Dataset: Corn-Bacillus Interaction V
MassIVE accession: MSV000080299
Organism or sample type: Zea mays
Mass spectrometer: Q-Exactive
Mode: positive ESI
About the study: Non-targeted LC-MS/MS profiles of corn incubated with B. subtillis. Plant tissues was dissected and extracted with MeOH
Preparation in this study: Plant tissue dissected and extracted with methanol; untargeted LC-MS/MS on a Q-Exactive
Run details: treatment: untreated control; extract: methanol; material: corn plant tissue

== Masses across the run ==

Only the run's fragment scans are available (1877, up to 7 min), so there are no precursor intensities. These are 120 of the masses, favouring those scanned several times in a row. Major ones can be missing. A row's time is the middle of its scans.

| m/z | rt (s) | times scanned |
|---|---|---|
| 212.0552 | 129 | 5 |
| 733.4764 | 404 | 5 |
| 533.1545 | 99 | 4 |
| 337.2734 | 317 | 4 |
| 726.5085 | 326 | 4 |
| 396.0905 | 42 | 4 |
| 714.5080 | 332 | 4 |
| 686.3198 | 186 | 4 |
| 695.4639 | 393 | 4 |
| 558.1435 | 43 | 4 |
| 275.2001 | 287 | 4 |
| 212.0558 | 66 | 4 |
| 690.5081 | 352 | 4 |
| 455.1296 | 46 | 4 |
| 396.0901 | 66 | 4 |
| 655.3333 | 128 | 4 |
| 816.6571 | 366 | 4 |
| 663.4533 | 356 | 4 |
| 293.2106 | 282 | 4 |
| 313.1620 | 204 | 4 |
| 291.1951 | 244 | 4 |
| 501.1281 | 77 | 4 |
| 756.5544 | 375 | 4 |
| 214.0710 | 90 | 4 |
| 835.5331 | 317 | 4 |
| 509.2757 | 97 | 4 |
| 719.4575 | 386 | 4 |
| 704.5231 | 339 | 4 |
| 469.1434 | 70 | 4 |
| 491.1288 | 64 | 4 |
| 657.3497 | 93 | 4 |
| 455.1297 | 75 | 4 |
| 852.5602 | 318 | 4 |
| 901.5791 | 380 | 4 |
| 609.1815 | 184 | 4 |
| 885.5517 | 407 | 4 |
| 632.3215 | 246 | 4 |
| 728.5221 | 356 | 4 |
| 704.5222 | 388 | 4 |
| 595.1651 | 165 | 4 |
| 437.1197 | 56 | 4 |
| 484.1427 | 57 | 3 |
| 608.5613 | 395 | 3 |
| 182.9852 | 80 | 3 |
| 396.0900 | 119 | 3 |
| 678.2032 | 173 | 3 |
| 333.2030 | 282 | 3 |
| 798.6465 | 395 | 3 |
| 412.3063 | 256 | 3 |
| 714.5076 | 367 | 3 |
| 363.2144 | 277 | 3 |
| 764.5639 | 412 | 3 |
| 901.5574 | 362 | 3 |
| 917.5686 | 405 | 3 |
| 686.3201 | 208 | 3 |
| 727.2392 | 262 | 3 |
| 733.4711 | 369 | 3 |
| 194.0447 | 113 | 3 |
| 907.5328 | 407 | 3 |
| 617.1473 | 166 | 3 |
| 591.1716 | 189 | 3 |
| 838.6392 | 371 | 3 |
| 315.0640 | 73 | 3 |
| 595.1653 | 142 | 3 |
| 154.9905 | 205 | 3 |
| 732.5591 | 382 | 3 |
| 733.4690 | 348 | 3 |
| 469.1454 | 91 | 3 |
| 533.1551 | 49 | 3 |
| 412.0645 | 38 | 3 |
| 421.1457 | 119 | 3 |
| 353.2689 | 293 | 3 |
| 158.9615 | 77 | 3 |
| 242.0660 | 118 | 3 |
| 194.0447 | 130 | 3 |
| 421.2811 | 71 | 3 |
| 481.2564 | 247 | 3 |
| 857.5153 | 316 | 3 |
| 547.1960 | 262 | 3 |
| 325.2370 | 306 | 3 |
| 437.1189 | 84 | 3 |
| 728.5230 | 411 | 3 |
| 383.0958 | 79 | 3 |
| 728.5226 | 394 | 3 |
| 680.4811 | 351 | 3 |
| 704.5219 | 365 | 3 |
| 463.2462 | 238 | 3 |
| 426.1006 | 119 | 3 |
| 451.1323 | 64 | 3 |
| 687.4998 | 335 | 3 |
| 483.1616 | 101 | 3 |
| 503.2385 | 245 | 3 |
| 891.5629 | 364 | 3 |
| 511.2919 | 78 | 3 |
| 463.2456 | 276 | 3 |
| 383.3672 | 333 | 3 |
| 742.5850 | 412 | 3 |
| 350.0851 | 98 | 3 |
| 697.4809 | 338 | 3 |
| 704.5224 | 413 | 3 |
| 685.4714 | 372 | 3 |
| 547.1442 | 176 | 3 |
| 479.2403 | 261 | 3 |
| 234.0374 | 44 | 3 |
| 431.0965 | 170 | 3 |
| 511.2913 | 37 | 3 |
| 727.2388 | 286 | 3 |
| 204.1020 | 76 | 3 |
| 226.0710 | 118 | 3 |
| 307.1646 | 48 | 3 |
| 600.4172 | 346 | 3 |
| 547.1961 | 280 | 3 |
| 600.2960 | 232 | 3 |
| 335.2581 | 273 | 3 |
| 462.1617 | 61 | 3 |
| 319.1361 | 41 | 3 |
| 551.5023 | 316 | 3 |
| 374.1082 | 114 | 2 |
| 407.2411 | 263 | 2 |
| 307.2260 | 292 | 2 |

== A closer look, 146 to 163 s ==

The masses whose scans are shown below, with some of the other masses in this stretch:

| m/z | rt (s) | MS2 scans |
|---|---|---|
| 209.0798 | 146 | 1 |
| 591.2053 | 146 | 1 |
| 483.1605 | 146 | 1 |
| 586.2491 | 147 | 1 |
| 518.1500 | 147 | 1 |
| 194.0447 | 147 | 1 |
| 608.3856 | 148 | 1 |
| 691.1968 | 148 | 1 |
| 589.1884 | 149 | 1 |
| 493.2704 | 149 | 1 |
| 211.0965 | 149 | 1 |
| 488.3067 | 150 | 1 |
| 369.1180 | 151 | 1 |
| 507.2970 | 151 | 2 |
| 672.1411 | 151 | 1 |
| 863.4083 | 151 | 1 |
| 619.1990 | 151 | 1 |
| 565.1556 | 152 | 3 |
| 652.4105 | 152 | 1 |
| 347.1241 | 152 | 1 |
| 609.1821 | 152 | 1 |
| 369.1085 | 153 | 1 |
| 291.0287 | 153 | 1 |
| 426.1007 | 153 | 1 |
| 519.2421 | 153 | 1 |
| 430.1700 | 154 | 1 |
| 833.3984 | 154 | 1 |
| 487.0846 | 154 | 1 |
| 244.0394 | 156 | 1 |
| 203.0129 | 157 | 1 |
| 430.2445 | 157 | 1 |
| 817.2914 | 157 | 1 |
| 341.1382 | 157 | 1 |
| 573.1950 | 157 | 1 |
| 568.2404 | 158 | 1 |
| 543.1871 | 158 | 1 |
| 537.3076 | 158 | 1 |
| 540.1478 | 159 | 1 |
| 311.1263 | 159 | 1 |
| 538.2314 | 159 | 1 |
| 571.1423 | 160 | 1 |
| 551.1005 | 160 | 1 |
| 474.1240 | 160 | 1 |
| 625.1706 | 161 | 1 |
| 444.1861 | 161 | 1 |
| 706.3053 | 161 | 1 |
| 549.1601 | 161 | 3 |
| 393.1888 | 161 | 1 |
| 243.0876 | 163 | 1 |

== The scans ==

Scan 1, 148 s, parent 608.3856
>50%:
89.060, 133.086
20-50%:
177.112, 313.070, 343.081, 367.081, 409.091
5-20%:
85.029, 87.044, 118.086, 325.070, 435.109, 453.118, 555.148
[M+NH4]+ of C26H54O14, probably HO-PEG13-OH, OCCOCCOCCOCCOCCOCCOCCOCCOCCOCCOCCOCCOCCO.

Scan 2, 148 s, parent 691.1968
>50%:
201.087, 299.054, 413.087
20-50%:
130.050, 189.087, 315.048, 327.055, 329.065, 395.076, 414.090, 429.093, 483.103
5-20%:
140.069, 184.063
By mass alone: 130.050 C5H8NO3+. No formula scored well. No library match.

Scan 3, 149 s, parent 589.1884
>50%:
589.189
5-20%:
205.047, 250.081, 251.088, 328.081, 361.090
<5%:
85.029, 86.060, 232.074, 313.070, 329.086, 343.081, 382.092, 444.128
Composition C27H34NaO13+; not identified further. Confidence 0.90.
Fragment ions: 85.029: C4H5O2+; 205.047: C9H10NaO4+; 232.074: C13H12O4+•; 250.081: C11H15NaO5+•; 251.088: C11H16NaO5+; 313.070: C17H13O6+; 343.081: C18H15O7+; 361.090: C16H18NaO8+; 444.128: C19H24O12+•; 589.189: precursor

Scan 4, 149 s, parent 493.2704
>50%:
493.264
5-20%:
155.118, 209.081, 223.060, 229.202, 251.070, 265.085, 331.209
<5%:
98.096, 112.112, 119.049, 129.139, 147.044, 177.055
By mass alone: 129.139 C7H17N2+, 112.112 C7H14N+, 98.096 C6H12N+. No formula scored well. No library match.

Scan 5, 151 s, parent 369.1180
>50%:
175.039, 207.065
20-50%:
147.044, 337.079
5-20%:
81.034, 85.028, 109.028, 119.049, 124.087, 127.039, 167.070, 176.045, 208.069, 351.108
Composition C17H21O9+; not identified further. Confidence 1.00.
Fragment ions: 81.034: C5H5O+; 85.028: C4H5O2+; 109.028: C6H5O2+; 119.049: C8H7O+; 127.039: C6H7O3+; 147.044: C9H7O2+; 167.070: C9H11O3+; 175.039: C10H7O3+; 207.065: C11H11O4+; 351.108: C17H19O8+ loss of H2O

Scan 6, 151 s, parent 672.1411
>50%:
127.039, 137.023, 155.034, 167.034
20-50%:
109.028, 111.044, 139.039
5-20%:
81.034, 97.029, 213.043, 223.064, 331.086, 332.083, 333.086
By mass alone: 111.044 C6H7O2+, 109.028 C6H5O2+, 81.034 C5H5O+. No formula scored well. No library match.

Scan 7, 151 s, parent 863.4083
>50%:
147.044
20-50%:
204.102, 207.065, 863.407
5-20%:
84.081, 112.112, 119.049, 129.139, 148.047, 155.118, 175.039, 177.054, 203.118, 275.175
By mass alone: 129.139 C7H17N2+, 112.112 C7H14N+, 84.081 C5H10N+. No formula scored well. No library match.

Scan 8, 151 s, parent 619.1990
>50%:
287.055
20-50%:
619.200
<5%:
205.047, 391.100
Ion formula probably C28H36NaO14+. This ion alone may not settle the call. Confidence 0.74.
Fragment ions: 287.055: C15H11O6+; 619.200: precursor

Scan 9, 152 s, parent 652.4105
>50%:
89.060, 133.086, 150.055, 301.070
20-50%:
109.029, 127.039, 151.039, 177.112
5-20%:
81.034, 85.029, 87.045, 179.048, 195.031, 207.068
Ion formula probably C28H62NO15+. Confidence 0.87.
Fragment ions: 81.034: C5H5O+; 85.029: C4H5O2+; 87.045: C4H7O2+; 89.060: C4H9O2+; 109.029: C6H5O2+; 127.039: C6H7O3+; 133.086: C6H13O3+; 150.055: C8H8NO2+; 151.039: C8H7O3+; 177.112: C8H17O4+; 207.068: C14H9NO+•

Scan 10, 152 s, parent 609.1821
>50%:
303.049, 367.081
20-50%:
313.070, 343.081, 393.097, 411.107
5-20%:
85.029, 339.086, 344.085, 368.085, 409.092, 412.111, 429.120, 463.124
[M+H]+ of C28H32O15; a weak lead is COc1cc(-c2cc(=O)c3c(O)c(C4OC(CO)C(O)C(O)C4OC4OC(C)C(O)C(O)C4O)c(O)cc3o2)ccc1O or something close to it. Confidence 0.51.
Fragment ions: 85.029: C4H5O2+; 303.049: C15H11O7+; 313.070: C17H13O6+; 339.086: C19H15O6+; 343.081: C18H15O7+; 367.081: C20H15O7+; 411.107: C22H19O8+; 429.120: C22H21O9+; 463.124: C22H23O11+

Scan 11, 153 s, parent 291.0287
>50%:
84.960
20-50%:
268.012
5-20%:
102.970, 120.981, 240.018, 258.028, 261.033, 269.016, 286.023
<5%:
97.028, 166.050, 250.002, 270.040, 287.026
Likely calcium adduct ion: CaC11H11N2O5+. Confidence 0.65.

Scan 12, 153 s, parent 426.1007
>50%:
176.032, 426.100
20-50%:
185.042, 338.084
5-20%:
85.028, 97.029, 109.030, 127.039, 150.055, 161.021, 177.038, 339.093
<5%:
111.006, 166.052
C16H21NNaO11+; most likely C16H21NO11 as [M+Na]+. No structure assigned. Confidence 0.80.
Fragment ions: 85.028: C4H5O2+; 97.029: C5H5O2+; 127.039: C6H7O3+; 150.055: C8H8NO2+; 161.021: C7H6NaO3+; 176.032: C7H7NNaO3+; 185.042: C6H10NaO5+; 338.084: C13H17NNaO8+ loss of C3H4O3; 339.093: C12H19O11+ loss of C4H2NNa; 426.100: precursor

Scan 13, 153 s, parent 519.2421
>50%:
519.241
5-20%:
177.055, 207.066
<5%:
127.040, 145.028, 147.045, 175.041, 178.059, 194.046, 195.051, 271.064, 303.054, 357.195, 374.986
C22H40NaO12+; most likely C22H40O12 as [M+Na]+. No structure assigned. This ion alone may not settle the call. Confidence 0.87.
Fragment ions: 145.028: C9H5O2+; 147.045: C9H7O2+; 177.055: C10H9O3+; 207.066: C11H11O4+; 519.241: precursor

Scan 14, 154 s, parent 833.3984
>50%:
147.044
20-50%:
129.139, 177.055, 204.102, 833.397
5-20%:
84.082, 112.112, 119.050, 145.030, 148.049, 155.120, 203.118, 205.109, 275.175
By mass alone: 129.139 C7H17N2+, 112.112 C7H14N+. No formula scored well. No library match.

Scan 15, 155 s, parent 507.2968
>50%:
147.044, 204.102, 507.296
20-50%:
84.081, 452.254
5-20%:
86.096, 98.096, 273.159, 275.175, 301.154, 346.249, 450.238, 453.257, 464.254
C29H39N4O4+; most likely C29H38N4O4 as [M+H]+. No structure assigned. Confidence 0.88.
Fragment ions: 84.081: C5H10N+; 86.096: C5H12N+; 98.096: C6H12N+; 147.044: C9H7O2+; 204.102: C12H14NO2+; 273.159: C16H21N2O2+; 275.175: C16H23N2O2+; 301.154: C17H21N2O3+; 346.249: C20H32N3O2+; 450.238: C26H32N3O4+ loss of C3H7N; 452.254: C26H34N3O4+ loss of C3H5N; 464.254: C27H34N3O4+ loss of C2H5N; 507.296: precursor

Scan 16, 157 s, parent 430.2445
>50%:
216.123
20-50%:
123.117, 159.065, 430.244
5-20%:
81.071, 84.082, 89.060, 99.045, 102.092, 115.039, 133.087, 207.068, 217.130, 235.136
[M+H]+ of C21H35NO8, probably COC(=O)CCC(=O)OCCN1C(C)(C)CC(OC(=O)CCC(=O)OC)CC1(C)C. Confidence 0.75.
Fragment ions: 81.071: C6H9+; 84.082: C5H10N+ tetrahydropyridinium (piperidine type); 89.060: C4H9O2+; 99.045: C5H7O2+; 115.039: C5H7O3+; 123.117: C9H15+; 159.065: C7H11O4+; 216.123: C10H18NO4+; 430.244: precursor
Structure candidates for C21H35NO8 [M+H]+, most likely first: COC(=O)CCC(=O)OCCN1C(C)(C)CC(OC(=O)CCC(=O)OC)CC1(C)C 75%; none of these 25%

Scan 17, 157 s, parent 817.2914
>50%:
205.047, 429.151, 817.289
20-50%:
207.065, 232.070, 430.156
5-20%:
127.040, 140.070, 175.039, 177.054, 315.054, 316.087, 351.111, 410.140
C38H50NaO18+; most likely C38H50O18 as [M+Na]+. No structure assigned. Confidence 0.85.
Fragment ions: 127.040: C6H7O3+; 175.039: C10H7O3+; 177.054: C10H9O3+; 205.047: C9H10NaO4+; 207.065: C11H11O4+; 232.070: C11H13NaO4+•; 429.151: C21H26NaO8+; 817.289: precursor
Structure candidates for C38H50O18 [M+Na]+, most likely first: COc1cc(C(O)C(CO)Oc2c(OC)cc(C(O)C(CO)Oc3c(OC)cc(C=CCO)cc3OC)cc2OC)ccc1OC1OC(CO)C(O)C(O)C1O (in silico) 12%; none of these 88%

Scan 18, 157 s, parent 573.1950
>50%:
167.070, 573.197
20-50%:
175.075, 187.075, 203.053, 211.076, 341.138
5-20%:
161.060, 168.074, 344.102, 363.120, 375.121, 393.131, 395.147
C27H34NaO12+; most likely C27H34O12 as [M+Na]+. No structure assigned. Confidence 0.88. Class: 2-arylbenzofuran flavonoids.
Fragment ions: 161.060: C10H9O2+; 167.070: C9H11O3+; 175.075: C11H11O2+; 187.075: C12H11O2+; 203.053: C6H12NaO6+; 211.076: C14H11O2+; 341.138: C20H21O5+; 363.120: C20H20NaO5+; 375.121: C21H20NaO5+; 393.131: C21H22NaO6+; 395.147: C21H24NaO6+; 573.197: precursor
Structure candidates for C27H34O12 [M+Na]+, most likely first: COc1cc(C2Oc3c(OC)cc(C=CCOC4OC(CO)C(O)C(O)C4O)cc3C2CO)cc(OC)c1O (in silico) 11%; none of these 89%

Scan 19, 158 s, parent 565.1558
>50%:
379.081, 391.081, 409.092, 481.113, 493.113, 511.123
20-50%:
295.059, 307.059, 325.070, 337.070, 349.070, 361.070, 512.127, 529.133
[M+H]+ of C26H28O14: Schaftoside, O=c1cc(-c2ccc(O)cc2)oc2c(C3OCC(O)C(O)C3O)c(O)c(C3OC(CO)C(O)C(O)C3O)c(O)c12, or an isomer much like it. Confidence 1.00.
Fragment ions: 295.059: C17H11O5+; 307.059: C18H11O5+; 325.070: C18H13O6+; 337.070: C19H13O6+; 481.113: C25H21O10+; 493.113: C26H21O10+; 511.123: C26H23O11+ loss of 3 H2O; 529.133: C26H25O12+ loss of 2 H2O
Structure candidates for C26H28O14 [M+H]+, most likely first: Schaftoside, O=c1cc(-c2ccc(O)cc2)oc2c(C3OCC(O)C(O)C3O)c(O)c(C3OC(CO)C(O)C(O)C3O)c(O)c12 12%; Isoschaftoside, O=c1cc(-c2ccc(O)cc2)oc2c(C3OC(CO)C(O)C(O)C3O)c(O)c(C3OCC(O)C(O)C3O)c(O)c12 8%; O=c1c(C2OCC(O)C(O)C2O)c(-c2ccc(O)cc2)oc2cc(O)c(C3OC(CO)C(O)C(O)C3O)c(O)c12 4%; none of these 76%

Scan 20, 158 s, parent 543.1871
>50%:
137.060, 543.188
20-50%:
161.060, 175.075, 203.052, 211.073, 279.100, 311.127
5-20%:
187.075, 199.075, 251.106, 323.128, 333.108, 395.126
No formula scored well. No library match.

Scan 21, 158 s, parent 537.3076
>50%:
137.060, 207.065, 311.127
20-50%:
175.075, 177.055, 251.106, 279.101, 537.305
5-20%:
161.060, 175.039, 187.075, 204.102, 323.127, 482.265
Ranked ion formulas (unconfirmed): C30H41N4O5+ 0.08. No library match.

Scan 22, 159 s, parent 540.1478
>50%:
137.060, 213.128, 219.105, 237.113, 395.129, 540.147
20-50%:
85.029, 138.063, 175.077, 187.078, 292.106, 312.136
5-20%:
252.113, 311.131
C25H27NNaO11+; most likely C25H27NO11 as [M+Na]+. No structure assigned. Confidence 0.78. Class: Organooxygen compounds. This ion alone may not settle the call.
Fragment ions: 85.029: C4H5O2+; 137.060: C8H9O2+; 213.128: C15H17O+; 219.105: C16H13N+•; 237.113: C13H17O4+; 252.113: C15H17NaO2+•; 292.106: C17H17NaO3+•; 311.131: C22H17NO+•; 312.136: C20H19NNaO+; 540.147: precursor

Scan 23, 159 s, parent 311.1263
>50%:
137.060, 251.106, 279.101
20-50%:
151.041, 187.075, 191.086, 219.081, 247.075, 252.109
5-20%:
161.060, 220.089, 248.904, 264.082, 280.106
Ion formula probably C19H19O4+. A better scan would help confirm this. Confidence 0.71.
Fragment ions: 137.060: C8H9O2+; 161.060: C10H9O2+; 187.075: C12H11O2+; 191.086: C15H11+; 219.081: C16H11O+ loss of C3H8O3; 220.089: C16H12O+•; 247.075: C17H11O2+; 251.106: C17H15O2+ loss of C2H4O2; 279.101: C18H15O3+ loss of CH4O

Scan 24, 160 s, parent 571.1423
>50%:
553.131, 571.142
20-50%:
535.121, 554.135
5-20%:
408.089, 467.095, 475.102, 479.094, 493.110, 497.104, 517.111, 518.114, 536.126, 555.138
Composition C26H28NaO13+; not identified further. Confidence 0.99.
Fragment ions: 479.094: C23H20NaO10+ loss of C3H8O3; 493.110: C24H22NaO10+ loss of C2H6O3; 497.104: C23H22NaO11+ loss of C3H6O2; 553.131: C26H26NaO12+ loss of H2O; 571.142: precursor

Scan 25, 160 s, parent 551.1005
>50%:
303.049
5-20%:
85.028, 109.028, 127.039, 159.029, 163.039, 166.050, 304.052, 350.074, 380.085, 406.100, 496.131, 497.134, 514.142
[M+H]+ of C24H22O15; a weak lead is Quercetin 3-O-malonylglucoside, O=C(O)CC(=O)OCC1OC(Oc2c(-c3ccc(O)c(O)c3)oc3cc(O)cc(O)c3c2=O)C(O)C(O)C1O or something close to it. A better scan would help confirm this. Confidence 0.55.
Fragment ions: 85.028: C4H5O2+; 109.028: C6H5O2+; 127.039: C6H7O3+; 159.029: C6H7O5+; 163.039: C9H7O3+; 303.049: C15H11O7+

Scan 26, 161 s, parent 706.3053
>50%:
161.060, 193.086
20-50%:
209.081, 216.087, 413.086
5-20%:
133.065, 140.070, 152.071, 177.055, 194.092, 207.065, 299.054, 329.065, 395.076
Composition C35H48NO14+; not identified further. Confidence 0.99.
Fragment ions: 133.065: C9H9O+; 152.071: C8H10NO2+; 161.060: C10H9O2+; 177.055: C10H9O3+; 193.086: C11H13O3+; 207.065: C11H11O4+; 209.081: C11H13O4+; 216.087: C9H14NO5+; 299.054: C16H11O6+; 329.065: C17H13O7+; 413.086: C21H17O9+

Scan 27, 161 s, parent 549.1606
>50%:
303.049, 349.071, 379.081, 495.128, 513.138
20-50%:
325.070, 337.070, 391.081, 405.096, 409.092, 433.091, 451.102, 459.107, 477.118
C26H29O13+; most likely C26H28O13 as [M+H]+. No structure assigned. Confidence 0.96. Class: Flavonoids.
Fragment ions: 303.049: C15H11O7+; 325.070: C18H13O6+; 337.070: C19H13O6+; 405.096: C23H17O7+; 433.091: C24H17O8+; 451.102: C24H19O9+; 459.107: C26H19O8+; 477.118: C26H21O9+; 495.128: C26H23O10+ loss of 3 H2O; 513.138: C26H25O11+ loss of 2 H2O
Structure candidates for C26H28O13 [M+H]+, most likely first: CC1OC(c2c(O)c(C3OCC(O)C(O)C3O)c3oc(-c4ccc(O)cc4)cc(=O)c3c2O)C(O)C(O)C1O (in silico) 7%; CC1OC(c2c(O)c(C3OCC(O)C(O)C3O)c(O)c3c(=O)cc(-c4ccc(O)cc4)oc23)C(O)C(O)C1O (in silico) 3%; none of these 90%

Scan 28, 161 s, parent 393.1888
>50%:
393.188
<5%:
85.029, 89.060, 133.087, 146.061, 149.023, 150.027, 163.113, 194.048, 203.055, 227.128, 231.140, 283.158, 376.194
Ion formula probably C21H29O7+. A better scan would help confirm this.

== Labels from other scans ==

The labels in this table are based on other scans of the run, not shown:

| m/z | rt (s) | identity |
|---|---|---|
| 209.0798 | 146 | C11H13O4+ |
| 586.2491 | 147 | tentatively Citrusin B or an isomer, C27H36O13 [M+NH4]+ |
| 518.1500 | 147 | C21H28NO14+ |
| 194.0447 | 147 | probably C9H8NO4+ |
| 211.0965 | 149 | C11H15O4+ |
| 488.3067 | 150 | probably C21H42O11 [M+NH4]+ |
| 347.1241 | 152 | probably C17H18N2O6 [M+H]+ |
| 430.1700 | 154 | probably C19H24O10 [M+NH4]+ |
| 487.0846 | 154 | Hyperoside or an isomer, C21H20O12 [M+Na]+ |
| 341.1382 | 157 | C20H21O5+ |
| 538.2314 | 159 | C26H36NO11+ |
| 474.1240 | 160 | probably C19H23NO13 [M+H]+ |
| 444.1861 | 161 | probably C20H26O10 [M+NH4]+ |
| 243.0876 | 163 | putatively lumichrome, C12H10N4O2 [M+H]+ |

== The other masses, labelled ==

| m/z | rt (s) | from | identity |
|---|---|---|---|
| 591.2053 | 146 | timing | probably [M+Na]+ of the molecule that gives 586.2491 (tentatively Citrusin B or an isomer) |
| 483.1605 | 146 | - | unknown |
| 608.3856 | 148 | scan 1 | likely HO-PEG13-OH, C26H54O14 [M+NH4]+, usually a lab contaminant |
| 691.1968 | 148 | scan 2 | unknown |
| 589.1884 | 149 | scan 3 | C27H34NaO13+ |
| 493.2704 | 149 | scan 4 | unknown |
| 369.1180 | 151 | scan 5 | C17H21O9+ |
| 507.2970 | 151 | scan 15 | probably C29H38N4O4 [M+H]+ |
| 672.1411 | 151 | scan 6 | unknown |
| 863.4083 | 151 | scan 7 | unknown |
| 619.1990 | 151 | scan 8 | tentatively C28H36NaO14+ |
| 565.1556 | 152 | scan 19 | Schaftoside or an isomer, C26H28O14 [M+H]+ |
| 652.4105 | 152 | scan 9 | tentatively C28H62NO15+ |
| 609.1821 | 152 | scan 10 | tentatively COc1cc(-c2cc(=O)c3c(O)c(C4OC(CO)C(O)C(O)C4OC4OC(C)C(O)C(O)C4O)c(O)cc3o2)ccc1O or an isomer, C28H32O15 [M+H]+ |
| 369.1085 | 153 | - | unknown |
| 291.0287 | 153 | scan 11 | probably a calcium adduct ion |
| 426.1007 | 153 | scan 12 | probably C16H21NO11 [M+Na]+ |
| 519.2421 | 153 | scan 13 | probably C22H40O12 [M+Na]+ |
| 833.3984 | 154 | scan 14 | unknown |
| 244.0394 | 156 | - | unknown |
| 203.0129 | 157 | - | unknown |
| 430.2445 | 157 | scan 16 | likely COC(=O)CCC(=O)OCCN1C(C)(C)CC(OC(=O)CCC(=O)OC)CC1(C)C, C21H35NO8 [M+H]+, usually a lab contaminant |
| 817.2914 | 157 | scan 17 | probably C38H50O18 [M+Na]+ |
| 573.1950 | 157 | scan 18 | probably C27H34O12 [M+Na]+ |
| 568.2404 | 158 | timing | probably [M+NH4]+ of the molecule that gives 573.1950 (C27H34O12) |
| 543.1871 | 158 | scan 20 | unknown |
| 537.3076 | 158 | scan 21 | unknown |
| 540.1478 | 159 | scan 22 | probably C25H27NO11 [M+Na]+ |
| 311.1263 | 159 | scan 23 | tentatively C19H19O4+ |
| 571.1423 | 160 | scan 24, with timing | probably [M+Na]+ of the molecule that gives 549.1601 (C26H28O13) |
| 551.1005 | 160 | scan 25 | tentatively Quercetin 3-O-malonylglucoside or an isomer, C24H22O15 [M+H]+ |
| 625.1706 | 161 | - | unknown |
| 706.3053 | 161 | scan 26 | C35H48NO14+ |
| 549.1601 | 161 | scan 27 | probably C26H28O13 [M+H]+ |
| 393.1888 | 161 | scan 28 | tentatively C21H29O7+ |

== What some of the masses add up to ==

- At 147 s, 2 masses probably come from one molecule, tentatively Citrusin B or an isomer (C27H36O13): 586.2491 [M+NH4]+ and 591.2053 [M+Na]+.
- At 157 s, 2 masses probably come from one molecule, C27H34O12: 573.1950 [M+Na]+ and 568.2404 [M+NH4]+.
- At 161 s, 2 masses probably come from one molecule, C26H28O13: 549.1601 [M+H]+ and 571.1423 [M+Na]+.